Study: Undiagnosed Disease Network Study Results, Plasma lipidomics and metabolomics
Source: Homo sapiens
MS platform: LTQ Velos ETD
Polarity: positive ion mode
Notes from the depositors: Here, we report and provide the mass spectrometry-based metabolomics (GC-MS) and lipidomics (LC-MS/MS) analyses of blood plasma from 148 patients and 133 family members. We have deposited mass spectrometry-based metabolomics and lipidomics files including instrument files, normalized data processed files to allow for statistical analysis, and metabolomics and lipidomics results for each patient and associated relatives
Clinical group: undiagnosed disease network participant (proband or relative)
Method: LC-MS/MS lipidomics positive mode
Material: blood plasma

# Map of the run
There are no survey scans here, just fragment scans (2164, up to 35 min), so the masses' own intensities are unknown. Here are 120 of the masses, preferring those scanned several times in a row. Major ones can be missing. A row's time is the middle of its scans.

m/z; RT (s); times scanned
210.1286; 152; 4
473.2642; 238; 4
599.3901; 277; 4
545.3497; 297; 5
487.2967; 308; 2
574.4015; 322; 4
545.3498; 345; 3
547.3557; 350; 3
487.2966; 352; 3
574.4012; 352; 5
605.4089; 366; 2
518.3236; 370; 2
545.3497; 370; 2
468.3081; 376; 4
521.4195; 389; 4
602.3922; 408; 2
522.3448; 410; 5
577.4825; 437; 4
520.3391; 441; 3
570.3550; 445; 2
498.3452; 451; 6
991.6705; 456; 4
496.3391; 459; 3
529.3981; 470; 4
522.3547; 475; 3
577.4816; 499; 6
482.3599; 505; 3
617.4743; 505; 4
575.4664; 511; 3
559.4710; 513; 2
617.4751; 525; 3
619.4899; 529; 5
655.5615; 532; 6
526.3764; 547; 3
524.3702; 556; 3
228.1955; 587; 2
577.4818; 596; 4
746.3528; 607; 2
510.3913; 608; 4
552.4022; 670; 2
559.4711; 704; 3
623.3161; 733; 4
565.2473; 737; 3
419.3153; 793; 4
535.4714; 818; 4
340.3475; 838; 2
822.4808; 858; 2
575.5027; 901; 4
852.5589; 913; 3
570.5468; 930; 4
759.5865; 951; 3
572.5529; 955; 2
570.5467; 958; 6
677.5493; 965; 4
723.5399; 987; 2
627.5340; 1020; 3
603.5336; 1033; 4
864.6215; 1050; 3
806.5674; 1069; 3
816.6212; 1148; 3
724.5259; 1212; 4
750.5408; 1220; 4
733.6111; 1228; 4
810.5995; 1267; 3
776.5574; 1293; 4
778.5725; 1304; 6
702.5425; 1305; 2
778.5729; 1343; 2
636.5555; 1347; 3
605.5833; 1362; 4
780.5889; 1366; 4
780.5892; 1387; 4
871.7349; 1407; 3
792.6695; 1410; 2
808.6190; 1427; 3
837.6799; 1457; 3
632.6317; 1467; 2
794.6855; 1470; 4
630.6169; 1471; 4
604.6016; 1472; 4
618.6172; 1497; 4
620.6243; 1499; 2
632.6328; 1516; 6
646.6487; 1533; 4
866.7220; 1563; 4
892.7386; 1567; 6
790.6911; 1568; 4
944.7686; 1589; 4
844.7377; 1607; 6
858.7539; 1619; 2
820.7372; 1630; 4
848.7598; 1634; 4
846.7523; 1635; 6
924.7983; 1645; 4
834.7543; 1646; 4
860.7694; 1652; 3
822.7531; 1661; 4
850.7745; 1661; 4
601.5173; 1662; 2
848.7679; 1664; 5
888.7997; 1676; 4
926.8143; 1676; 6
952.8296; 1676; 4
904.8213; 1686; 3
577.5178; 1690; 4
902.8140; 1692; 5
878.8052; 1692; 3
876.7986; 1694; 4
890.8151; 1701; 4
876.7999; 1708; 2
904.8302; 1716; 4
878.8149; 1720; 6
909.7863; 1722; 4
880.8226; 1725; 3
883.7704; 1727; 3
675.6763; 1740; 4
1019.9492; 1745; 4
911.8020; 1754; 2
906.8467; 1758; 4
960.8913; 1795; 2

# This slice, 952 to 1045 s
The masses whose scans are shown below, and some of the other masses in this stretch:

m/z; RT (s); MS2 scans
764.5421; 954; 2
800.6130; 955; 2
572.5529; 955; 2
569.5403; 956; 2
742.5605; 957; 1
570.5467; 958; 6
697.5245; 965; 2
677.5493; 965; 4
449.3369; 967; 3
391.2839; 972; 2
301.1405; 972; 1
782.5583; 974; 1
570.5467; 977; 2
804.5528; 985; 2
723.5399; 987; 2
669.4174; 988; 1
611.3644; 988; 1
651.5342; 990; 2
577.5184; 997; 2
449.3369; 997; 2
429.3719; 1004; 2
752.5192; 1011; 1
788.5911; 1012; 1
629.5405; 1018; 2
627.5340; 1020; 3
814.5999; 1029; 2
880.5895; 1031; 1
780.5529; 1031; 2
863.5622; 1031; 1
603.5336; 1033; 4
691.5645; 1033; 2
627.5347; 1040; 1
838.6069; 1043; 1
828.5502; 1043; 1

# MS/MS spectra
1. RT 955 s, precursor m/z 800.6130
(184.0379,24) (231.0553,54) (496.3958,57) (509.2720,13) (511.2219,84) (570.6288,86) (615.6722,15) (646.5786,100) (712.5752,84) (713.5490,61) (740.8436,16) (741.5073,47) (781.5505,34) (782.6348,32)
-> Best ion formula, uncertain: C45H87NO8P+. A better scan would help confirm this.

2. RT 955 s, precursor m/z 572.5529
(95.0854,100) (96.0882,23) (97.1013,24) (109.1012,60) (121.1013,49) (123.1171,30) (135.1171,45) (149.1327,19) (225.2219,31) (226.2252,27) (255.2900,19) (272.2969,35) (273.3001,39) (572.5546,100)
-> Fragments with one fitting formula: 149.1327 C11H17+, 135.1171 C10H15+, 123.1171 C9H15+, 121.1013 C9H13+, 109.1012 C8H13+, 97.1013 C7H13+, 95.0854 C7H11+.

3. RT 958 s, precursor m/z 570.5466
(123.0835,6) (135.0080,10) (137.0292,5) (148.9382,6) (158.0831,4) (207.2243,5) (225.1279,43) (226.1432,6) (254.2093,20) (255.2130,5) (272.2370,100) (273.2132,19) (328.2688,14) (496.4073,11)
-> Ranked ion formulas (unconfirmed): C35H72NO4+, score 0.31.

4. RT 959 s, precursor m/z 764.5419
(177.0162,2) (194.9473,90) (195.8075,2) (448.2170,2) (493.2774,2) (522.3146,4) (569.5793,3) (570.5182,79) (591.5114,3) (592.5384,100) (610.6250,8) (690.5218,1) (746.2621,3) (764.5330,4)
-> Best ion formula, uncertain: C40H79NO10P+. A better scan would help confirm this.

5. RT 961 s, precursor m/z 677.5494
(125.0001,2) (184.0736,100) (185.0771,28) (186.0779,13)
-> Best ion formula, uncertain: C37H76N2O6P+. What was isolated is the M+2 isotope of that ion. Estimated probability 0.58.

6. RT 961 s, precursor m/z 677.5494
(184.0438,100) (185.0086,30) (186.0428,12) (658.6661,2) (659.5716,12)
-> Best ion formula, uncertain: C37H76N2O6P+. What was isolated is the M+2 isotope of that ion. Estimated probability 0.63.

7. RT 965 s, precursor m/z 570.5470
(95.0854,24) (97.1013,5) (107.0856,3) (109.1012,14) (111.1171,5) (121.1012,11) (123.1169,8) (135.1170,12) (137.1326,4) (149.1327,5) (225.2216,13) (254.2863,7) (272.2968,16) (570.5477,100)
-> Fragments with one fitting formula: 149.1327 C11H17+, 137.1326 C10H17+, 135.1170 C10H15+, 123.1169 C9H15+, 121.1012 C9H13+, 111.1171 C8H15+, 109.1012 C8H13+, 107.0856 C8H11+, 97.1013 C7H13+, 95.0854 C7H11+.

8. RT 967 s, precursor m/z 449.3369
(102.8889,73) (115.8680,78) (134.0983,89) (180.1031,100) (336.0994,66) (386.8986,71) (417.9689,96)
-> Best ion formula, uncertain: C26H45N2O4+. A better scan would help confirm this.

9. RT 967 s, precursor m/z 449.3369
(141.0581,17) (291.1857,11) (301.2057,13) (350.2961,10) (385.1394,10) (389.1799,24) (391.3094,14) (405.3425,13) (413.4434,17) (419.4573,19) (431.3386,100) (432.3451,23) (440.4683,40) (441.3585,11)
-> Best ion formula, uncertain: C26H45N2O4+. A better scan would help confirm this. Much of the strong signal is not assigned to this ion.

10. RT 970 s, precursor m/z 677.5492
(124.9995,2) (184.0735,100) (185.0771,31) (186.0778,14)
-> Best ion formula, uncertain: C37H76N2O6P+. What was isolated is the M+2 isotope of that ion. Estimated probability 0.63.

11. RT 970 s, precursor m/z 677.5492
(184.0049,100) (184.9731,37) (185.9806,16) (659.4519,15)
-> Best ion formula, uncertain: C37H76N2O6P+. What was isolated is the M+2 isotope of that ion.

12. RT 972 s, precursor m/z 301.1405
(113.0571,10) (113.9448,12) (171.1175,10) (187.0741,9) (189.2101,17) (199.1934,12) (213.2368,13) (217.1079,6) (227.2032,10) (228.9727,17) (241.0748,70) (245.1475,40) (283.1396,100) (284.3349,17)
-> The ion is C16H22NaO4+. Another ion of the same compound would help confirm this. Much of the strong signal is not assigned to this ion.

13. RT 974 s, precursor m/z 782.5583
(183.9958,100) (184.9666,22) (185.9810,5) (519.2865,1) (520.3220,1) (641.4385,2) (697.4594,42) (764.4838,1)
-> Best ion formula, uncertain: C44H79NO8P+. What was isolated is the M+2 isotope of that ion.

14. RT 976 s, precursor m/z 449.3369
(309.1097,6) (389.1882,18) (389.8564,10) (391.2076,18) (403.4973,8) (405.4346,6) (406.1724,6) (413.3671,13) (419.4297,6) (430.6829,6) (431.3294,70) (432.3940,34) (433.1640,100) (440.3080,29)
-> Best ion formula, uncertain: C26H45N2O4+. A better scan would help confirm this. Much of the strong signal is not assigned to this ion.

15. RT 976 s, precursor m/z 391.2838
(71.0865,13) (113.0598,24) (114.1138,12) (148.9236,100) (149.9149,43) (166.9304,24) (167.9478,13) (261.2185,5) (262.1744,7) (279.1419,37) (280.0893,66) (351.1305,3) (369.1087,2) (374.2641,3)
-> C24H39O4+; most likely C24H38O4 as [M+H]+. No structure assigned. Much of the strong signal is not assigned to this ion.

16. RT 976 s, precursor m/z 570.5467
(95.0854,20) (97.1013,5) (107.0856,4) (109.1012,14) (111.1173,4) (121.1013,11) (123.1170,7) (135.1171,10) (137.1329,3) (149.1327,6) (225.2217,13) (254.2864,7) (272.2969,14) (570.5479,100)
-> Fragments with one fitting formula: 149.1327 C11H17+, 137.1329 C10H17+, 135.1171 C10H15+, 123.1170 C9H15+, 121.1013 C9H13+, 111.1173 C8H15+, 109.1012 C8H13+, 107.0856 C8H11+, 97.1013 C7H13+, 95.0854 C7H11+.

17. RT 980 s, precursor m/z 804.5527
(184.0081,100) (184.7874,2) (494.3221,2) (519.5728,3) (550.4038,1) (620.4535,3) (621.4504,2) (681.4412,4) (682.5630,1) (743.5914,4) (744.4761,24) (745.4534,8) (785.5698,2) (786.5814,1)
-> Best ion formula, uncertain: C46H79NO8P+.

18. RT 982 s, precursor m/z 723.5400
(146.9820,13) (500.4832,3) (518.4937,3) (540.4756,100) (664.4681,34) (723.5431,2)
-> Tentatively the lipid SM 34:2;O2 (C39H77N2O6P, [M+Na]+). Estimated probability 0.54.
Assigned peaks: 146.9820 = C2H5NaO4P+ | 540.4756 = C34H63NNaO2+ | 664.4681 = C36H68NNaO6P+ | 723.5431 = precursor

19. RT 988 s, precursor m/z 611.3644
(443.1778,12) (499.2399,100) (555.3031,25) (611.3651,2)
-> Best ion formula, uncertain: C40H52O3P+. Estimated probability 0.66. Likely class: Benzene and substituted derivatives.
Chance of each structure for C40H51O3P [M+H]+: CC(C)(C)c1ccc(OP(Oc2ccc(-c3ccccc3)cc2)Oc2ccc(C(C)(C)C)cc2C(C)(C)C)c(C(C)(C)C)c1 (in silico) 10% | something else 90%
Assigned peaks: 443.1778 = C28H28O3P+ | 499.2399 = C32H36O3P+ | 555.3031 = C36H44O3P+ | 611.3651 = precursor

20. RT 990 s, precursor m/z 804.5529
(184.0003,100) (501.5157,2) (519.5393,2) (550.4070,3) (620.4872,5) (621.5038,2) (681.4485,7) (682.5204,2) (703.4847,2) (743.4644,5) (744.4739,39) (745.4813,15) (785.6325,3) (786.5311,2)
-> Tentatively the lipid PC 38:7 (C46H78NO8P, [M+H]+). A better scan would help confirm this. Estimated probability 0.68.
Assigned peaks: 184.0003 = C3H7NO6P+ | 681.4485 = C38H66O8P+ | 744.4739 = C43H69O8P+• | 745.4813 = C43H70O8P+

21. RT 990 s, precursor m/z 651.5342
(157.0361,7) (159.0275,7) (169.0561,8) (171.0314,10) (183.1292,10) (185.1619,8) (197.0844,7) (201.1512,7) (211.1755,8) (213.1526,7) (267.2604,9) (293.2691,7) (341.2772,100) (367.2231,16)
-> Best ion formula, uncertain: C43H71O4+. A better scan would help confirm this. Much of the strong signal is not assigned to this ion.

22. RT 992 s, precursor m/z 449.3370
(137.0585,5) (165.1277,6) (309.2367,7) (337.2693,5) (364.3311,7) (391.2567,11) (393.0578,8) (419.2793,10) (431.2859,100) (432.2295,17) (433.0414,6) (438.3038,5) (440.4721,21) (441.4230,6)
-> Best ion formula, uncertain: C26H45N2O4+. A better scan would help confirm this. Much of the strong signal is not assigned to this ion.

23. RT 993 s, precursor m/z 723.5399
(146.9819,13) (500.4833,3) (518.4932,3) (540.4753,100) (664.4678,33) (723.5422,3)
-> Tentatively the lipid SM 34:2;O2 (C39H77N2O6P, [M+Na]+). Estimated probability 0.54.
Assigned peaks: 146.9819 = C2H5NaO4P+ | 540.4753 = C34H63NNaO2+ | 664.4678 = C36H68NNaO6P+ | 723.5422 = precursor

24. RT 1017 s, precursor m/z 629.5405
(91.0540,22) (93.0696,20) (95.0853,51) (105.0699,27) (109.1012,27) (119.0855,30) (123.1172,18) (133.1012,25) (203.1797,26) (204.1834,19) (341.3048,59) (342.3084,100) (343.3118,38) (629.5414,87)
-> Best ion formula, uncertain: C41H71O4+. Estimated probability 0.83. Likely class: Glycerolipids. What was isolated is the M+2 isotope of that ion.

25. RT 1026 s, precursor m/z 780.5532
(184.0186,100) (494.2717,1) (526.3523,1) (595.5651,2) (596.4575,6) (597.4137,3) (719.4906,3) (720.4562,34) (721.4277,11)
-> Best ion formula, uncertain: C44H79NO8P+. Much of the strong signal is not assigned to this ion.

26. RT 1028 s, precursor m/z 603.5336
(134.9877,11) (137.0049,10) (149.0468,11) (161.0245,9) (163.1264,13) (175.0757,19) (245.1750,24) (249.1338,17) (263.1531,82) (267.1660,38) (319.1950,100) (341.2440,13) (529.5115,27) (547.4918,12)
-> The ion is C39H71O4+. A better scan would help confirm this. Much of the strong signal is not assigned to this ion.

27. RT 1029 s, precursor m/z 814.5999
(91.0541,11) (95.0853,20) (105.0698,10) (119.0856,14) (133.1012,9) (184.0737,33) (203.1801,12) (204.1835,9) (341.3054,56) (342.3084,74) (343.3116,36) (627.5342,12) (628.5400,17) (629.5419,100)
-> Fragments with one fitting formula: 133.1012 C10H13+, 119.0856 C9H11+, 105.0698 C8H9+, 95.0853 C7H11+, 91.0541 C7H7+.

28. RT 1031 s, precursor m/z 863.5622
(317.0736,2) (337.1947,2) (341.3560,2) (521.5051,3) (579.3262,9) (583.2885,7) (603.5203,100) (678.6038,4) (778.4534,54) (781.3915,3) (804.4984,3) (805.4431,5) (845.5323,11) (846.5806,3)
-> C45H84O13P+; most likely C45H83O13P as [M+H]+. No structure assigned. A better scan would help confirm this. Estimated probability 0.71.
Assigned peaks: 583.2885 = C26H48O12P+ | 603.5203 = C35H71O7+

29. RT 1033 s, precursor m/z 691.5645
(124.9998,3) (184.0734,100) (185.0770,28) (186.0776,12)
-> Reads as inorganic or metal-containing ion. A better scan would help confirm this. Estimated probability 0.65.

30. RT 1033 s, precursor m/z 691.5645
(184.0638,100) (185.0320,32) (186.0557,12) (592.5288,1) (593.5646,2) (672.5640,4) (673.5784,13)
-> Reads as inorganic or metal-containing ion. A better scan would help confirm this. Estimated probability 0.78.

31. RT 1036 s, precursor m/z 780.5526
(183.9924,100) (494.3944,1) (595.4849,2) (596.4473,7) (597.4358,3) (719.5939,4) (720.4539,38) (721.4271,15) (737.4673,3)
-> Best ion formula, uncertain: C44H79NO8P+. Estimated probability 0.85. Likely class: Glycerophospholipids.
Assigned peaks: 183.9924 = C7H5O4P+•

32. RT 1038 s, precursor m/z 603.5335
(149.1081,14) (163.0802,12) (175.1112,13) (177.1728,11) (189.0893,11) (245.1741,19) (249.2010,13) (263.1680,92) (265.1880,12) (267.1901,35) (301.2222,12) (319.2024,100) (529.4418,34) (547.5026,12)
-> Best ion formula, uncertain: C39H71O4+. A better scan would help confirm this. Much of the strong signal is not assigned to this ion.

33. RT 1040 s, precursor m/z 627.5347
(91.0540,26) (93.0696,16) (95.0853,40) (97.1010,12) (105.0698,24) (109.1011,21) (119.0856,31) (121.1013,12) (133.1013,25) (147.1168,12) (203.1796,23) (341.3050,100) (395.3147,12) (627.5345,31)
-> Best ion formula, uncertain: C41H71O4+.
Assigned peaks: 91.0540 = C7H7+ | 93.0696 = C7H9+ | 95.0853 = C7H11+ | 97.1010 = C7H13+ | 105.0698 = C8H9+ | 109.1011 = C8H13+ | 119.0856 = C9H11+ | 121.1013 = C9H13+ | 133.1013 = C10H13+ | 147.1168 = C11H15+ | 203.1796 = C15H23+ | 341.3050 = C21H41O3+ | 395.3147 = C24H43O4+ | 627.5345 = precursor

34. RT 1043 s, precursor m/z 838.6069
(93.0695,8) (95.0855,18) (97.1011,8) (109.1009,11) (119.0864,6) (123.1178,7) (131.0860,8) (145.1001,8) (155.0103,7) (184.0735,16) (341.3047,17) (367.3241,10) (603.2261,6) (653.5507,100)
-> Fragments with one fitting formula: 131.0860 C10H11+, 109.1009 C8H13+, 97.1011 C7H13+, 95.0855 C7H11+, 93.0695 C7H9+.

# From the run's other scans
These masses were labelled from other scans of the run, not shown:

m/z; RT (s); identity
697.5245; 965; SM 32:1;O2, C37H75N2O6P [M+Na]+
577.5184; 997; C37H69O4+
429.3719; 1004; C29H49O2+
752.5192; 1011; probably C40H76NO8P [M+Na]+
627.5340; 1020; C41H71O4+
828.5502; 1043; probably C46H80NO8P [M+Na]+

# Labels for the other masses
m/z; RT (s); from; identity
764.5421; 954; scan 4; tentatively C40H79NO10P+
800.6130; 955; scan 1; tentatively C45H87NO8P+
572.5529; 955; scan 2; unknown
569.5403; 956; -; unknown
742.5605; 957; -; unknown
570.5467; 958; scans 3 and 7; unknown
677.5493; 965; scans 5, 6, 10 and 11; perhaps an isotope peak of C37H76N2O6P+
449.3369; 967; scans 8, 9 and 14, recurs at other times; tentatively C26H45N2O4+ (perhaps background, or a peak's tail)
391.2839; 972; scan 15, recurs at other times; probably C24H38O4 [M+H]+ (the spectrum may be mixed) (perhaps background, or a peak's tail)
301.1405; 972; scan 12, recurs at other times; probably C16H22NaO4+ (the spectrum may be mixed) (perhaps background, or a peak's tail)
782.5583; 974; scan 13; perhaps an isotope peak of C44H79NO8P+
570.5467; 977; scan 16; unknown
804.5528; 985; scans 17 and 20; tentatively PC 38:7, C46H78NO8P [M+H]+
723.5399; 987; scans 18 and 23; tentatively SM 34:2;O2, C39H77N2O6P [M+Na]+
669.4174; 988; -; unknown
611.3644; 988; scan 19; tentatively C40H52O3P+
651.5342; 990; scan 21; tentatively C43H71O4+ (the spectrum may be mixed)
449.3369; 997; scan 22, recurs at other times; tentatively C26H45N2O4+ (the spectrum may be mixed) (perhaps background, or a peak's tail)
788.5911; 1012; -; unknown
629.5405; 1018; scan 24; perhaps an isotope peak of C41H71O4+
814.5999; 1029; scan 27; unknown
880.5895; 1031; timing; probably [M+NH4]+ of the molecule that gives 863.5622 (C45H83O13P)
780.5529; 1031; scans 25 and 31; tentatively C44H79NO8P+ (the spectrum may be mixed)
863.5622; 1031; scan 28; probably C45H83O13P [M+H]+
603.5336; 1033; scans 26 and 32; probably C39H71O4+ (the spectrum may be mixed)
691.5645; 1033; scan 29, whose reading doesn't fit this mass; unknown
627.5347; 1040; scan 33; tentatively C41H71O4+
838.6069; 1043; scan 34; unknown

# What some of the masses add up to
- At 1031 s, 2 masses probably come from one molecule, C45H83O13P: 863.5622 [M+H]+ and 880.5895 [M+NH4]+.